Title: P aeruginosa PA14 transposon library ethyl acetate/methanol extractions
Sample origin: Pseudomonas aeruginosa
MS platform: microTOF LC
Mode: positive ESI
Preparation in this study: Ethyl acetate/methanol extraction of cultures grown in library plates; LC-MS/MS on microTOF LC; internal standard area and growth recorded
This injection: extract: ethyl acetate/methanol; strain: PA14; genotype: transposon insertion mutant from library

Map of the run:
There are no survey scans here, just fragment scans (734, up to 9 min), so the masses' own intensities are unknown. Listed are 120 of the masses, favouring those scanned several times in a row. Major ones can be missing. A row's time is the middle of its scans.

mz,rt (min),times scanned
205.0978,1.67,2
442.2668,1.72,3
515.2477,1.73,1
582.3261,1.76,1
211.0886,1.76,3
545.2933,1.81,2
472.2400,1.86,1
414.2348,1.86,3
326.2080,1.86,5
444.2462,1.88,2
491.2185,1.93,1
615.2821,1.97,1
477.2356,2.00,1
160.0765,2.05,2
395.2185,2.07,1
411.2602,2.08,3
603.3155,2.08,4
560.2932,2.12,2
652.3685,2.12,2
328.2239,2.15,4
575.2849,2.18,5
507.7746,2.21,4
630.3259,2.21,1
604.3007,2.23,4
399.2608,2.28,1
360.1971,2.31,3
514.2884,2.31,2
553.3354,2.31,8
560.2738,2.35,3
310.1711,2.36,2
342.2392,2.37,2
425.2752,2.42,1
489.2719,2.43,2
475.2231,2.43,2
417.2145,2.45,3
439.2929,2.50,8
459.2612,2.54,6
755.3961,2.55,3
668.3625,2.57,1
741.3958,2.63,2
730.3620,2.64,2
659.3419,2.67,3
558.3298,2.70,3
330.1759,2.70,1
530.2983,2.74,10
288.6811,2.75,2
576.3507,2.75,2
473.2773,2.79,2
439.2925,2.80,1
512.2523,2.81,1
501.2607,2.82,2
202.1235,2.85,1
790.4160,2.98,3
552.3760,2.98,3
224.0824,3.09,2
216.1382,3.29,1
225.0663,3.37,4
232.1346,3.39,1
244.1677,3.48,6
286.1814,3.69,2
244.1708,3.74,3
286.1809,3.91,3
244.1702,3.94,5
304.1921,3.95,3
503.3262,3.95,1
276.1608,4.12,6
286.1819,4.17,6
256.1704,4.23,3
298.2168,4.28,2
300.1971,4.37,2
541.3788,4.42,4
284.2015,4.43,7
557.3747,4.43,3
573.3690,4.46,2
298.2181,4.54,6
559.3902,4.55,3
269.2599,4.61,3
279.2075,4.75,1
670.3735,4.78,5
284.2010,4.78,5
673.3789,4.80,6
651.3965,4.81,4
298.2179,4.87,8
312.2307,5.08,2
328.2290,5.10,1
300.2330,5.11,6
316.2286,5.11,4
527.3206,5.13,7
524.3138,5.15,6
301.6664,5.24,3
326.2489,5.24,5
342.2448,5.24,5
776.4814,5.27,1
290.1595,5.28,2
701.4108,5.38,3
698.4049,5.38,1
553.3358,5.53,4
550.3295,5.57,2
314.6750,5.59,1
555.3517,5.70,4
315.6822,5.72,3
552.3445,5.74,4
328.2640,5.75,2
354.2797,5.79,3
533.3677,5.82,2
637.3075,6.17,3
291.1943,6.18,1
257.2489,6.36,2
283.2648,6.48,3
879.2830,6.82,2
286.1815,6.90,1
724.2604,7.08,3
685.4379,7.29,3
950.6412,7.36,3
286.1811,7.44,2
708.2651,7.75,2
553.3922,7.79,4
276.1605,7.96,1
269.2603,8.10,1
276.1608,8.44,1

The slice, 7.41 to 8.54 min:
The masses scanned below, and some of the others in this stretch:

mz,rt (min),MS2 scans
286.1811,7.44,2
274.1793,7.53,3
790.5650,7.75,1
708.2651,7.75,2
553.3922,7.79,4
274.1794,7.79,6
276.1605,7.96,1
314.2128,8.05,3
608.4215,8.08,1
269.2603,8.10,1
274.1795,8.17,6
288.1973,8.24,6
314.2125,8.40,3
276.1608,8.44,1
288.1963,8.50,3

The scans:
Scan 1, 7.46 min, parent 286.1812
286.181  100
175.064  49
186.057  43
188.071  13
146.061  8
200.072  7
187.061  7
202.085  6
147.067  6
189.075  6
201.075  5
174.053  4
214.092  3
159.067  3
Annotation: C18H24NO2+; most likely C18H23NO2 as [M+H]+. No structure assigned. Class: Quinolines and derivatives.
Assigned peaks:
  286.181 C18H24NO2+ (precursor)
  202.085 C12H12NO2+ (loss of C6H12)
  200.072 C12H10NO2+ (loss of C6H14)
  188.071 C11H10NO2+ (loss of C7H14)
  186.057 C11H8NO2+
  174.053 C10H8NO2+
  146.061 C9H8NO+

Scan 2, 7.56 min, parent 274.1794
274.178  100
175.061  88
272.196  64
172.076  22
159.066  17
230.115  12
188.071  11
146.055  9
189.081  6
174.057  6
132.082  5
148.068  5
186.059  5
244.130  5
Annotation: C17H24NO2+; most likely C17H23NO2 as [M+H]+. No structure assigned. Class: Quinolines and derivatives.
Assigned peaks:
  274.178 C17H24NO2+ (precursor)
  230.115 C14H16NO2+ (loss of C3H8)
  188.071 C11H10NO2+ (loss of C6H14)
  172.076 C11H10NO+
  132.082 C9H10N+
Ranked candidates for C17H23NO2 [M+H]+:
  1-hydroxy-2-octylquinolin-4-one, CCCCCCCCc1cc(=O)c2ccccc2n1O, p=0.11
  3-hydroxy-2-octyl-1H-quinolin-4-one, CCCCCCCCc1nc2ccccc2c(O)c1O (in silico), p=0.11
  2-heptyl-1-methoxy-4(1H)-quinolinone, CCCCCCCc1cc(=O)c2ccccc2n1OC, p=0.07
  CCCCCCCc1[nH]c2ccccc2c(=O)c1OC (in silico), p=0.03
  none of these, p=0.68

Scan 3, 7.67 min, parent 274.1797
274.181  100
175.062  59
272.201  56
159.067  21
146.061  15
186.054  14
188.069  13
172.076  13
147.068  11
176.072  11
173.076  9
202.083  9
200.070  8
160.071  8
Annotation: C17H24NO2+; most likely C17H23NO2 as [M+H]+. No structure assigned. Class: Quinolines and derivatives.
Assigned peaks:
  274.181 C17H24NO2+ (precursor)
  188.069 C11H10NO2+ (loss of C6H14)
  176.072 C10H10NO2+ (loss of C7H14)
  172.076 C11H10NO+
  146.061 C9H8NO+
Ranked candidates for C17H23NO2 [M+H]+:
  1-hydroxy-2-octylquinolin-4-one, CCCCCCCCc1cc(=O)c2ccccc2n1O, p=0.11
  3-hydroxy-2-octyl-1H-quinolin-4-one, CCCCCCCCc1nc2ccccc2c(O)c1O (in silico), p=0.11
  2-heptyl-1-methoxy-4(1H)-quinolinone, CCCCCCCc1cc(=O)c2ccccc2n1OC, p=0.07
  CCCCCCCc1[nH]c2ccccc2c(=O)c1OC (in silico), p=0.03
  none of these, p=0.68

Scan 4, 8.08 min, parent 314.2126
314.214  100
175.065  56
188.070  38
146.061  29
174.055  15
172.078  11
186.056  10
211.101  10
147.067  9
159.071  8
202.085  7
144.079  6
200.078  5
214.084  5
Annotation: C20H28NO2+; most likely C20H27NO2 as [M+H]+. No structure assigned. Class: Quinolines and derivatives.
Assigned peaks:
  314.214 C20H28NO2+ (precursor)
  214.084 C13H12NO2+
  202.085 C12H12NO2+
  188.070 C11H10NO2+
  186.056 C11H8NO2+
  174.055 C10H8NO2+
  146.061 C9H8NO+
  144.079 C10H10N+
Ranked candidates for C20H27NO2 [M+H]+:
  CCCCCCCCC=CCc1[nH]c2ccccc2c(=O)c1O (in silico), p=0.15
  1-hydroxy-2-[(Z)-undec-4-enyl]quinolin-4-one, CCCCCCC=CCCCc1cc(=O)c2ccccc2n1O, p=0.08
  none of these, p=0.77

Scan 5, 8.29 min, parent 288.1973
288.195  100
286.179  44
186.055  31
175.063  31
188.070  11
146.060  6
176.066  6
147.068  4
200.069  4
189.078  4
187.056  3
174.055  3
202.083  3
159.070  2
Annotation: Reads as calcium adduct ion (CaC17H30N+).

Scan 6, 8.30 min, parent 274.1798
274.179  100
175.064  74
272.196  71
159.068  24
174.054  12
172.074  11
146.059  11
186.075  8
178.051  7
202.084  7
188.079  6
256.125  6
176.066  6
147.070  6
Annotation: C17H24NO2+; most likely C17H23NO2 as [M+H]+. No structure assigned. Class: Quinolines and derivatives.
Assigned peaks:
  274.179 C17H24NO2+ (precursor)
  174.054 C10H8NO2+
  172.074 C11H10NO+
  146.059 C9H8NO+
Ranked candidates for C17H23NO2 [M+H]+:
  2-n-octyl-4-hydroxyquinoline N-oxide, CCCCCCCCc1cc(O)c2ccccc2[n+]1[O-], p=0.13
  2-heptyl-1-methoxy-4(1H)-quinolinone, CCCCCCCc1cc(=O)c2ccccc2n1OC, p=0.06
  2-hexyl-8-methoxy-1-methylquinolin-4-one, CCCCCCc1cc(=O)c2cccc(OC)c2n1C, p=0.03
  none of these, p=0.78

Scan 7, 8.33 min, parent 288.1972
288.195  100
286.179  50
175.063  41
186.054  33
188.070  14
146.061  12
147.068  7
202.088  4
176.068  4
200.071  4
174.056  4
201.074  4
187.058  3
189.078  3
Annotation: Reads as calcium adduct ion (CaC17H30N+).

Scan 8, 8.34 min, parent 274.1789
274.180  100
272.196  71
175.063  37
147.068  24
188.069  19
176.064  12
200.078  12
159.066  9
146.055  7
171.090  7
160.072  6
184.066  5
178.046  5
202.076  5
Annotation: Ion formula probably C17H24NO2+. This scan alone may not settle the call.

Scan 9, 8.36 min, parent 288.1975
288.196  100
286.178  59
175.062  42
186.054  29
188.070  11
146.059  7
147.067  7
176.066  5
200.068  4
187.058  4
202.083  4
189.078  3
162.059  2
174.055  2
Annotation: Reads as calcium adduct ion (CaC17H30N+).

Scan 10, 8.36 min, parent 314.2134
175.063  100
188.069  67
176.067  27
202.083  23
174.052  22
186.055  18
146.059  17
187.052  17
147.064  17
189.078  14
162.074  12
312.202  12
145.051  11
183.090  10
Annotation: Likely metal adduct ion.

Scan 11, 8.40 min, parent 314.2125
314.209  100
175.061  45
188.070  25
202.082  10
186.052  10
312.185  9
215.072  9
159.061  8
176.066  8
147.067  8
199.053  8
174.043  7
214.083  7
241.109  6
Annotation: C20H28NO2+; most likely C20H27NO2 as [M+H]+. No structure assigned. Class: Quinolines and derivatives.
Assigned peaks:
  314.209 C20H28NO2+ (precursor)
  188.070 C11H10NO2+
Ranked candidates for C20H27NO2 [M+H]+:
  1-methoxy-3-methyl-2-[(E)-non-2-enyl]quinolin-4-one, CCCCCCC=CCc1c(C)c(=O)c2ccccc2n1OC, p=0.14
  1-hydroxy-2-[(Z)-undec-4-enyl]quinolin-4-one, CCCCCCC=CCCCc1cc(=O)c2ccccc2n1O, p=0.12
  none of these, p=0.74

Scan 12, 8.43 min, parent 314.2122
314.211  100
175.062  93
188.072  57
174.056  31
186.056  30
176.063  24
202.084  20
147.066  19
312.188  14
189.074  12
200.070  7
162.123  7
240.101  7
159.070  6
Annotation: Likely metal adduct ion.

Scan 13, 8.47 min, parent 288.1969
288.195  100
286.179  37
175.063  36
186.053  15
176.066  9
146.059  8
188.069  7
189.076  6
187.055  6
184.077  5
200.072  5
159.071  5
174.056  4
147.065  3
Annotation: The ion is C18H26NO2+.

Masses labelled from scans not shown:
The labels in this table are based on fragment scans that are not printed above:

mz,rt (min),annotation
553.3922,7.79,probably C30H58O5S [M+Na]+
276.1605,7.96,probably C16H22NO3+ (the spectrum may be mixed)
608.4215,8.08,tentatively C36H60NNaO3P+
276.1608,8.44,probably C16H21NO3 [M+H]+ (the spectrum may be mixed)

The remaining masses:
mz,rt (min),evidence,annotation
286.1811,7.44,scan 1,probably C18H23NO2 [M+H]+
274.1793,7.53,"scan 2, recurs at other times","probably C17H23NO2 [M+H]+ (perhaps background, or a peak's tail)"
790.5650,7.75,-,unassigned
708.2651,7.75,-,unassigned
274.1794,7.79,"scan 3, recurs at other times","probably C17H23NO2 [M+H]+ (perhaps background, or a peak's tail)"
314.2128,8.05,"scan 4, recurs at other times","probably C20H27NO2 [M+H]+ (perhaps background, or a peak's tail)"
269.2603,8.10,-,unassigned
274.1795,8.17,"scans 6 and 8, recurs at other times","probably C17H23NO2 [M+H]+ (perhaps background, or a peak's tail)"
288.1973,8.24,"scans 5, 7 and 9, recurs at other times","probably a calcium adduct ion (perhaps background, or a peak's tail)"
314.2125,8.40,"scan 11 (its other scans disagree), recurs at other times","probably C20H27NO2 [M+H]+ (perhaps background, or a peak's tail)"
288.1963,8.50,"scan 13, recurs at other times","probably C18H26NO2+ (perhaps background, or a peak's tail)"